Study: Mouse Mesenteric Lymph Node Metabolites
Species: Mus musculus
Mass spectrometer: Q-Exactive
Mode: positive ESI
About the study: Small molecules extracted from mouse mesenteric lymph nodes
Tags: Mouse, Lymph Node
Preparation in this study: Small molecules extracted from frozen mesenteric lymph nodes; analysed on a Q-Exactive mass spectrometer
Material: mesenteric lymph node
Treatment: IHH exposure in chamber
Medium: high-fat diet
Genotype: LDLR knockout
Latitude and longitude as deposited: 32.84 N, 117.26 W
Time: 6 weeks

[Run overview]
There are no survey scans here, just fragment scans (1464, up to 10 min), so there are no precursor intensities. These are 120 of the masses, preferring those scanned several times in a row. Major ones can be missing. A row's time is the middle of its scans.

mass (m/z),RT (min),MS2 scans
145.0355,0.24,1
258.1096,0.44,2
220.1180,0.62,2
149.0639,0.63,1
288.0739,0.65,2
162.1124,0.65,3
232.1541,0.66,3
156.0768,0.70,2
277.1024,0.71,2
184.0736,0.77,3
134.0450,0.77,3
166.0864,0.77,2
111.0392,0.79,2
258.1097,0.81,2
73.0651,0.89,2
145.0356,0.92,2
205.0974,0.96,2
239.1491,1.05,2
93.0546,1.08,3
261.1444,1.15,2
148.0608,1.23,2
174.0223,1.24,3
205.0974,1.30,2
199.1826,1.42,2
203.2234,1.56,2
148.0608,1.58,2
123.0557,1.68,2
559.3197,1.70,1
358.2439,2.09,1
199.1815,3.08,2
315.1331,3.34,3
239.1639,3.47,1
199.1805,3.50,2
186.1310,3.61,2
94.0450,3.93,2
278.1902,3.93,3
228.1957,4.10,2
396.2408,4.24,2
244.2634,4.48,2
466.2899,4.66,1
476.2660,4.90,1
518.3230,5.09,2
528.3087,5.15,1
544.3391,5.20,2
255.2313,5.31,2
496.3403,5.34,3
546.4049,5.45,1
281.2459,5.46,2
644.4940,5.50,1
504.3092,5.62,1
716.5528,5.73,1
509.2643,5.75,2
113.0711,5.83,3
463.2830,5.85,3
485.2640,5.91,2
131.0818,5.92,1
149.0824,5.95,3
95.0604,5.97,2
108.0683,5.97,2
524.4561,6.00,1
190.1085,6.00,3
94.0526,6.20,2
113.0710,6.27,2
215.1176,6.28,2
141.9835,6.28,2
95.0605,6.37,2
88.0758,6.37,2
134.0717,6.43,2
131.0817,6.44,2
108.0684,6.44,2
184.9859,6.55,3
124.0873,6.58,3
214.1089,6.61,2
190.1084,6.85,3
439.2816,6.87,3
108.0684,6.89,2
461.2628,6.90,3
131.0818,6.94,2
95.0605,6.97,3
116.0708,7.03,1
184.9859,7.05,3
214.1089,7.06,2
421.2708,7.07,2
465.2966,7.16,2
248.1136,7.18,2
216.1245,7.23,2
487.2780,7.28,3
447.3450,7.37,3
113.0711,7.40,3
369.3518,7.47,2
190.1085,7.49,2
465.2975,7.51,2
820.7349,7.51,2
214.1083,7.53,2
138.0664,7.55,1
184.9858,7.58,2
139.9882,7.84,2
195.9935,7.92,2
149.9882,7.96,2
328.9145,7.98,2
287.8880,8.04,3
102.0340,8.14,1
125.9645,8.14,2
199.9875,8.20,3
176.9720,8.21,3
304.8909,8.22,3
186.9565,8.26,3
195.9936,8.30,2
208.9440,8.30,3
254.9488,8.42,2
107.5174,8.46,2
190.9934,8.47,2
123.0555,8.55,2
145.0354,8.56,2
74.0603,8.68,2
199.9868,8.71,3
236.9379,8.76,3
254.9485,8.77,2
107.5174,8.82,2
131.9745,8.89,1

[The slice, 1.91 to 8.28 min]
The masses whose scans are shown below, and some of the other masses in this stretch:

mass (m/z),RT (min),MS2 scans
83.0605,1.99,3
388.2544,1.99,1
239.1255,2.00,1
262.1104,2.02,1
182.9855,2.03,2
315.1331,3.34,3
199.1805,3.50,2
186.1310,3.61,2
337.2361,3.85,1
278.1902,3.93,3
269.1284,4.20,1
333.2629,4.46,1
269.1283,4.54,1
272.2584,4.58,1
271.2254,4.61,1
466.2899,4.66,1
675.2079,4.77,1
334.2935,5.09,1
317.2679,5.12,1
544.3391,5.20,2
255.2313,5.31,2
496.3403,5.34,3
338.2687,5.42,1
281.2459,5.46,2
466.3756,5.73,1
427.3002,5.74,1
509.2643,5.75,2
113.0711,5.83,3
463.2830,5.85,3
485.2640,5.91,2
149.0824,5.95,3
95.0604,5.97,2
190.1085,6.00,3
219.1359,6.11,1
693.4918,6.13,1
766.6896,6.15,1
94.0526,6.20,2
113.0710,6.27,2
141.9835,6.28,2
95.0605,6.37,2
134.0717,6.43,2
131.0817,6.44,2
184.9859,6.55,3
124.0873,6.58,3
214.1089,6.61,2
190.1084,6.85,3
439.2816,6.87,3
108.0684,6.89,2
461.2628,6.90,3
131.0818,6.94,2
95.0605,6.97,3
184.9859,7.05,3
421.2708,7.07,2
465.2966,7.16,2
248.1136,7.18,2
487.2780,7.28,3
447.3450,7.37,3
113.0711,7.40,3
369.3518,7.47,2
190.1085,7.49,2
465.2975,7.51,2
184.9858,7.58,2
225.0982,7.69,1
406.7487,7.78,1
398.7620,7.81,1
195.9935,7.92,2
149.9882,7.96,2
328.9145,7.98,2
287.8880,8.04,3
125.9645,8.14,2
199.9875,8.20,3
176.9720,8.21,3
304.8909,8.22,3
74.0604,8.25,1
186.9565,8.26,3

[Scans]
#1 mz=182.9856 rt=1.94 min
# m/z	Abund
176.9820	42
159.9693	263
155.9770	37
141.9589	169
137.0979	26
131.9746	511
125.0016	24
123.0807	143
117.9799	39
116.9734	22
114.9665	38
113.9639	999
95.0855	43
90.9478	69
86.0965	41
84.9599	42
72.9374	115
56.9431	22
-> Likely inorganic or metal-containing ion. Confidence 0.80.

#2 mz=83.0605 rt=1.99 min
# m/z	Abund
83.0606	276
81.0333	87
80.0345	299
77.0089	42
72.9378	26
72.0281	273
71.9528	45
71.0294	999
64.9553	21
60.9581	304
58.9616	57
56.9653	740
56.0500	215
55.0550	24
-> Neutral losses: HCN to 56.0500. Best ion formula, uncertain: C4H7N2+. This spectrum alone may not be enough to confirm it. Some main peaks are unassigned, so the spectrum may be mixed.

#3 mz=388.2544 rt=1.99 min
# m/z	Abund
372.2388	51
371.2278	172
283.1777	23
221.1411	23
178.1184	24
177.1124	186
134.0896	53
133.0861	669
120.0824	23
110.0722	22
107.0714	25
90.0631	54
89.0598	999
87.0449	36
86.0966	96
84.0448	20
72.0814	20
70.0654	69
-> Neutral losses: NH3 to 371.2278. Likely Octaethylene glycol, OCCOCCOCCOCCOCCOCCOCCOCCO (C16H34O9, [M+NH4]+). Confidence 0.88.
Chance of each structure for C16H34O9 [M+NH4]+: Octaethylene glycol, OCCOCCOCCOCCOCCOCCOCCOCCO, p=0.88 | none of these, p=0.12

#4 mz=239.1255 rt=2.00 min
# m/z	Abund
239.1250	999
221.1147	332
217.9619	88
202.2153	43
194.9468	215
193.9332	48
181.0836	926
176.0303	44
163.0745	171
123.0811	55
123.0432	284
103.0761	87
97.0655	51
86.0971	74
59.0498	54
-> Neutral losses: H2O to 221.1147. C11H20NaO4+; most likely C11H20O4 as [M+Na]+. No structure assigned. This scan alone may not settle the call. Confidence 0.83.

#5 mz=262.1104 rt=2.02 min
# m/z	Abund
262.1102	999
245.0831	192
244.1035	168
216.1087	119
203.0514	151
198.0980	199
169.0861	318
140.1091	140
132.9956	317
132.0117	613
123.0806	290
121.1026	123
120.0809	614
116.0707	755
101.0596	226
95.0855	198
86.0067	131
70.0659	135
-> Neutral losses: NH3 to 245.0831. Fragments: 120.0809 C8H10N+, 116.0707 C5H10NO2+. C11H20NO4S+; most likely C11H19NO4S as [M+H]+. No structure assigned. Confidence 0.90.
Chance of each structure for C11H19NO4S [M+H]+: O=C(O)CCCCCCC1NC(C(=O)O)CS1 (in silico), p=0.15 | none of these, p=0.85

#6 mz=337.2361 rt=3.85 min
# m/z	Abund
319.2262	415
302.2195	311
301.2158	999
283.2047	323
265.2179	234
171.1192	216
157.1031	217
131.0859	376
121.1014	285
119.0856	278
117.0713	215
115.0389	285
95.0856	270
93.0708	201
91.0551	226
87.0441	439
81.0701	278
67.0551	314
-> Assigned product ions: 319.2262 C20H31O3+, 301.2158 C20H29O2+, 87.0441 C4H7O2+. The ion is C20H33O4+. Confidence 1.00.

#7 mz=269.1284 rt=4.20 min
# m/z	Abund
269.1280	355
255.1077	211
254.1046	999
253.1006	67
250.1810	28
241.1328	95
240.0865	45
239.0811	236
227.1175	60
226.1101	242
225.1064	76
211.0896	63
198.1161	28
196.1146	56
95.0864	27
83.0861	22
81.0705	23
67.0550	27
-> Peaks explained: 241.1328 C15H17N2O+, 239.0811 C14H11N2O2+, 227.1175 C14H15N2O+. C16H17N2O2+; most likely C16H16N2O2 as [M+H]+. No structure assigned. Confidence 0.93.
Chance of each structure for C16H16N2O2 [M+H]+: C=C1C=C(C)c2cc3c(C)cc(O)nc3c(O)c2N1C, p=0.16 | CC1=CC(C)N2C(=O)C3=C4C(C)=CC(C)N4C(=O)C3=C12, p=0.08 | CC1=C(C)CC2=C(C1)C(=O)c1nc(C)c(C)nc1C2=O, p=0.08 | CC1(C)C(=O)Nc2cc3c4c([nH]c3cc21)C(=O)CCC4 (in silico), p=0.03 | none of these, p=0.65

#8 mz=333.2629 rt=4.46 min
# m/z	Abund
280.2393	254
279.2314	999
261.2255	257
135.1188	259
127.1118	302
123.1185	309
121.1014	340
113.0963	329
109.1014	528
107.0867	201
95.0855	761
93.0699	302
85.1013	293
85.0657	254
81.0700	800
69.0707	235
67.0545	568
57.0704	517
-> Assigned product ions: 279.2314 C18H31O2+, 95.0855 C7H11+, 81.0700 C6H9+, 67.0545 C5H7+. C18H37O5+; most likely C18H36O5 as [M+H]+. No structure assigned. Confidence 0.96. Class: Fatty Acyls.
Chance of each structure for C18H36O5 [M+H]+: CCCCCC(O)C(O)CC(O)CCCCCCCCC(=O)O (in silico), p=0.05 | 9,10,13-trihydroxystearic acid, CCCCCC(O)CCC(O)C(O)CCCCCCCC(=O)O, p=0.04 | 9,12,13-trihydroxyoctadecanoic acid, CCCCCC(O)C(O)CCC(O)CCCCCCCC(=O)O (in silico), p=0.03 | none of these, p=0.88

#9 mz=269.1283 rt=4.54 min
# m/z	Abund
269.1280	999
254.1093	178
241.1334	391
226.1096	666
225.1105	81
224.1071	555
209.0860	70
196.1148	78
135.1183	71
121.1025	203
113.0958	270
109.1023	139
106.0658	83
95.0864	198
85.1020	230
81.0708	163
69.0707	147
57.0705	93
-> C16H17N2O2+; most likely C16H16N2O2 as [M+H]+. No structure assigned. Confidence 0.86.

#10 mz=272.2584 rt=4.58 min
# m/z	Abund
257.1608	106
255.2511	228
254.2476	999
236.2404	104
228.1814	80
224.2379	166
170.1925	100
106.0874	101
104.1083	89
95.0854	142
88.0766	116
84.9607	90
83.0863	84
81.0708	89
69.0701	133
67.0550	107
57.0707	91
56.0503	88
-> The ion is C16H34NO2+. Confidence 1.00.

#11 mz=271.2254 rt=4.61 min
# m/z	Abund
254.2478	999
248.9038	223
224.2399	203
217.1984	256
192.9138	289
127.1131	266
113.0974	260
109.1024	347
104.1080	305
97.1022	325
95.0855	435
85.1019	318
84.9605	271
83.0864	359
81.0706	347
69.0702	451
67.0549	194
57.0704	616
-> Assigned product ions: 109.1024 C8H13+, 95.0855 C7H11+, 83.0864 C6H11+, 81.0706 C6H9+, 69.0702 C5H9+, 57.0704 C4H9+. The ion is C16H31O3+. Confidence 0.94.

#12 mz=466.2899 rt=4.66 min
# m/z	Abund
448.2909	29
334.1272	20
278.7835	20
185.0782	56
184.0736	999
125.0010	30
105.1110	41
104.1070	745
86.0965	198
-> C22H45NO7P+; most likely C22H44NO7P as [M+H]+. No structure assigned. Confidence 0.92. Class: Glycerophospholipids.

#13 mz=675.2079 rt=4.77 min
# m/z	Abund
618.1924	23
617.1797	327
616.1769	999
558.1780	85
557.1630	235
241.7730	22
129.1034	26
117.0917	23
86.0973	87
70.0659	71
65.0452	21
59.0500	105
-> Small ions: 86.0973 C5H12N+, 70.0659 C4H8N+, 59.0500 C3H7O+. No confident formula. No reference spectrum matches.

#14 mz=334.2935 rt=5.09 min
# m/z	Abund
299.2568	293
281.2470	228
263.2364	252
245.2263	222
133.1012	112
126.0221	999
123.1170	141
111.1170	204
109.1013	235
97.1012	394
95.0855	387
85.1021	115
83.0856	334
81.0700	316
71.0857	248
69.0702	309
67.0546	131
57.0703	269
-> Neutral losses: H2O + NH3 to 299.2568. The ion is C18H40NO4+. Confidence 1.00. Class: Fatty Acyls.

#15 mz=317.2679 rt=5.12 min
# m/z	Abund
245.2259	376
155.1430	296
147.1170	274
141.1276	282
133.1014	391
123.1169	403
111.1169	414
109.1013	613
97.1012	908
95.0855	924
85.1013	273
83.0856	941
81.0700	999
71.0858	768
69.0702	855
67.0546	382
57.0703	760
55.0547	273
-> Peaks explained: 95.0855 C7H11+, 83.0856 C6H11+, 81.0700 C6H9+. Likely 9,10-Dihydroxystearic acid, CCCCCCCCC(O)C(O)CCCCCCCC(=O)O or a close isomer (C18H36O4, [M+H]+). Confidence 0.83. Class: Fatty Acyls.

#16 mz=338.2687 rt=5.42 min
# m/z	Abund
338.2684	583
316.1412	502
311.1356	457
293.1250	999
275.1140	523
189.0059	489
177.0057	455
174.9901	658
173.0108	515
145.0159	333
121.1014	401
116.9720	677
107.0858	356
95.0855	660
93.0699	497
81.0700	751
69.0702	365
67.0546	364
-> The ion is C20H36NO3+.

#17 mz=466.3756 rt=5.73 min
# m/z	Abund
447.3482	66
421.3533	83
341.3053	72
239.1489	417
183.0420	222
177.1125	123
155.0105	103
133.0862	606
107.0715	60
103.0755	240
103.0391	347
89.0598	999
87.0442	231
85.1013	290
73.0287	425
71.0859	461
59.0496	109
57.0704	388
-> Best ion formula, uncertain: C24H52NO7+. This scan alone may not settle the call. Confidence 0.70.

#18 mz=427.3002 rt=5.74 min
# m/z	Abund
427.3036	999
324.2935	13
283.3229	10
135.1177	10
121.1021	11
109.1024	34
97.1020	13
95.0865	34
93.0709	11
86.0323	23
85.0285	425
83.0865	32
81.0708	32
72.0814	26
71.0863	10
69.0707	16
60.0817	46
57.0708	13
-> C22H44NaO6+; most likely C22H44O6 as [M+Na]+. No structure assigned. Another ion of the same compound would help confirm this. Confidence 0.75.

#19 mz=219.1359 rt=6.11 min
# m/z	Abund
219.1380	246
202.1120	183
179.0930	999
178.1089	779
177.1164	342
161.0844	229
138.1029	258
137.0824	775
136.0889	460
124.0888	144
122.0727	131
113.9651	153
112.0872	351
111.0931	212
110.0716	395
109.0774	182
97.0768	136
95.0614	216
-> The ion is C10H15N6+. Another ion of the same compound would help confirm this.

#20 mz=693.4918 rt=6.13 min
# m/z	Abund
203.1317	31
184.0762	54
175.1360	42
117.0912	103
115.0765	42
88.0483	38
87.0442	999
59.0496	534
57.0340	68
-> Small ions: 87.0442 C4H7O2+, 59.0496 C3H7O+, 57.0340 C3H5O+. No confident formula. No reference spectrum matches.

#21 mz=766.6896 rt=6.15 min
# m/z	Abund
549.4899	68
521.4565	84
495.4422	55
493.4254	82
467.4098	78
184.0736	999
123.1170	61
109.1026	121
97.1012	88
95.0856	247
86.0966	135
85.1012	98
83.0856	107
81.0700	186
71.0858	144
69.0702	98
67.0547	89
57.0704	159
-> Small ions: 95.0856 C7H11+, 86.0966 C5H12N+, 81.0700 C6H9+, 71.0858 C5H11+, 57.0704 C4H9+. No confident formula. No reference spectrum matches.

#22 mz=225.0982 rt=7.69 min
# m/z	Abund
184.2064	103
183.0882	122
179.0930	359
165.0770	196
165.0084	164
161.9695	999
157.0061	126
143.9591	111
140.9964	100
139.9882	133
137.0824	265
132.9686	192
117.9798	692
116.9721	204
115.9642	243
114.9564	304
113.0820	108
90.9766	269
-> Neutral losses: C2H2O to 183.0882, CH2O2 to 179.0930, C2H4O2 to 165.0770. Best ion formula, uncertain: C9H13N4O3+. This spectrum alone may not be enough to confirm it. Some main peaks are unassigned, so the spectrum may be mixed.

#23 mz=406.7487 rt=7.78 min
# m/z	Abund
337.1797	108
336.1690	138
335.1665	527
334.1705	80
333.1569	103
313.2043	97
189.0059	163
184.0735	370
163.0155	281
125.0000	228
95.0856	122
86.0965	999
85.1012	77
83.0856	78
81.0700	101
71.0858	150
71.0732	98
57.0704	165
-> Small ions: 95.0856 C7H11+, 86.0965 C5H12N+, 81.0700 C6H9+, 71.0858 C5H11+, 57.0704 C4H9+. No confident formula. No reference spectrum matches.

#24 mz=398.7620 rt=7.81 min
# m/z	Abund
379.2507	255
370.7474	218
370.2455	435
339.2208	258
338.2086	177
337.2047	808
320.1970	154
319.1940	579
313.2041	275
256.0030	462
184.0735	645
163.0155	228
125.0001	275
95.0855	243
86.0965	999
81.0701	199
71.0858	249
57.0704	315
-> Small ions: 95.0855 C7H11+, 86.0965 C5H12N+, 81.0701 C6H9+, 71.0858 C5H11+, 57.0704 C4H9+. No confident formula. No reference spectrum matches.

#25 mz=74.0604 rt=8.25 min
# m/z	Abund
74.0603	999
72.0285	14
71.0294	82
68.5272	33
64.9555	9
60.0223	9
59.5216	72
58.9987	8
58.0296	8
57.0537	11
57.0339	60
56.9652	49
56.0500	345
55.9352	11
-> Neutral losses: NH3 to 57.0339, H2O to 56.0500. C3H8NO+; most likely C3H7NO as [M+H]+. No structure assigned. Confidence 0.97.
Chance of each structure for C3H7NO [M+H]+: Aminoacetone, CC(=O)CN, p=0.40 | Propanamide, CCC(N)=O, p=0.04 | 3-Aminopropanal, NCCC=O, p=0.03 | none of these, p=0.53

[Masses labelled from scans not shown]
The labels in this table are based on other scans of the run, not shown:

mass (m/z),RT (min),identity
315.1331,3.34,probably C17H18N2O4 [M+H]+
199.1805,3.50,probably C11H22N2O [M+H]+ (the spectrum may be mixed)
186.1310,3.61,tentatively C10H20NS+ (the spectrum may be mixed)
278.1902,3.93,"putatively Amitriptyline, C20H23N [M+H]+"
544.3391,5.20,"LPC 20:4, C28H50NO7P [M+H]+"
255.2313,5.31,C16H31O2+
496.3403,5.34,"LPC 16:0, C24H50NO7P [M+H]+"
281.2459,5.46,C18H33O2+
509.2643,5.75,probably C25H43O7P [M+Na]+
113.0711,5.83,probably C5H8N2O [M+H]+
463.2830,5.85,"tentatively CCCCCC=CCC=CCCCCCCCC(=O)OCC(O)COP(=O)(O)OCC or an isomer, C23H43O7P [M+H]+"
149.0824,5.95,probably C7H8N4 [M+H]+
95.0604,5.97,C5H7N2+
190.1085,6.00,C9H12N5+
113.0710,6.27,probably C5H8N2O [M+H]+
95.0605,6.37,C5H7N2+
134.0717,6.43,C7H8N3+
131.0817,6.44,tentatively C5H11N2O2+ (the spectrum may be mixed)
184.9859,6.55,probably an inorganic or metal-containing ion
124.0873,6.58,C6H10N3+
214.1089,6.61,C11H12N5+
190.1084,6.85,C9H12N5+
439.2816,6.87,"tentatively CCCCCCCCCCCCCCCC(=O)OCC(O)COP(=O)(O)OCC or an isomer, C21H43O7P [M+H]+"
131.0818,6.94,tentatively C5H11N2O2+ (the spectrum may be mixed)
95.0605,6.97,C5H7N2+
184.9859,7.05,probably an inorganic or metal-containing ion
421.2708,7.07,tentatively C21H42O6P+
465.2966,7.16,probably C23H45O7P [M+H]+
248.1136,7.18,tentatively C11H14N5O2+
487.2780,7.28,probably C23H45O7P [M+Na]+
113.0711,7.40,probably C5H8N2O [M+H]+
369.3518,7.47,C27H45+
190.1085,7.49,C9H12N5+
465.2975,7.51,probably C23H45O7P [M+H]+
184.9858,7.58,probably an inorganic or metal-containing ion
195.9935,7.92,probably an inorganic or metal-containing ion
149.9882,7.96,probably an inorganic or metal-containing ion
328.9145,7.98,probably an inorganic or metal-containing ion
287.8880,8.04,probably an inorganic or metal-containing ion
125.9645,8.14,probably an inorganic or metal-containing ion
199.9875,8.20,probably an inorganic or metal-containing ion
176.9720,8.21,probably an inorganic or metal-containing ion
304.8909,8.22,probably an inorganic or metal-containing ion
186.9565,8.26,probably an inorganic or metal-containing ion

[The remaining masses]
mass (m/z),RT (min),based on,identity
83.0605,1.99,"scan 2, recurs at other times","tentatively C4H7N2+ (the spectrum may be mixed) (perhaps background, or a peak's tail)"
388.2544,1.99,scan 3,"likely Octaethylene glycol, C16H34O9 [M+NH4]+, usually a lab contaminant"
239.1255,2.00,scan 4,probably C11H20O4 [M+Na]+
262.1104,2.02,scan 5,probably C11H19NO4S [M+H]+
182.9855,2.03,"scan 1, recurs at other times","probably an inorganic or metal-containing ion (perhaps background, or a peak's tail)"
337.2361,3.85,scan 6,C20H33O4+
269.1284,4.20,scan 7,probably C16H16N2O2 [M+H]+
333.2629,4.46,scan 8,probably C18H36O5 [M+H]+
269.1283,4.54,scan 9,probably C16H16N2O2 [M+H]+
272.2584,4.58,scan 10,C16H34NO2+
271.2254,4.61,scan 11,C16H31O3+
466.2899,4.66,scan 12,probably C22H44NO7P [M+H]+
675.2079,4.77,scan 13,unlabelled
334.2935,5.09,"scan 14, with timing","probably [M+NH4]+ of the molecule that gives 317.2679 (likely 9,10-Dihydroxystearic acid or an isomer)"
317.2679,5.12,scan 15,"likely 9,10-Dihydroxystearic acid or an isomer, C18H36O4 [M+H]+"
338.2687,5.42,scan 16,probably C20H36NO3+
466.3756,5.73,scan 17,tentatively C24H52NO7+
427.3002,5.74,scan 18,probably C22H44O6 [M+Na]+
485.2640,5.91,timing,probably [M+Na]+ of the molecule that gives 463.2830 (tentatively CCCCCC=CCC=CCCCCCCCC(=O)OCC(O)COP(=O)(O)OCC or an isomer)
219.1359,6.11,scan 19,probably C10H15N6+
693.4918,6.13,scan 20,unlabelled
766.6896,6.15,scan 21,unlabelled
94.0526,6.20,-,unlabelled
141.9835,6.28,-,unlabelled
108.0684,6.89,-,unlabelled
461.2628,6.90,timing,probably [M+Na]+ of the molecule that gives 439.2816 (tentatively CCCCCCCCCCCCCCCC(=O)OCC(O)COP(=O)(O)OCC or an isomer)
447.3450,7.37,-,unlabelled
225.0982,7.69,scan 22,tentatively C9H13N4O3+ (the spectrum may be mixed)
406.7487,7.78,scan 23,unlabelled
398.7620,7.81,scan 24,unlabelled
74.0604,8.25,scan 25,probably C3H7NO [M+H]+

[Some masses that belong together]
- At 5.12 min, 2 masses probably come from one molecule, likely 9,10-Dihydroxystearic acid or an isomer (C18H36O4): 317.2679 [M+H]+ and 334.2935 [M+NH4]+.
- At 5.85 min, 2 masses probably come from one molecule, tentatively CCCCCC=CCC=CCCCCCCCC(=O)OCC(O)COP(=O)(O)OCC or an isomer (C23H43O7P): 463.2830 [M+H]+ and 485.2640 [M+Na]+.
- At 6.87 min, 2 masses probably come from one molecule, tentatively CCCCCCCCCCCCCCCC(=O)OCC(O)COP(=O)(O)OCC or an isomer (C21H43O7P): 439.2816 [M+H]+ and 461.2628 [M+Na]+.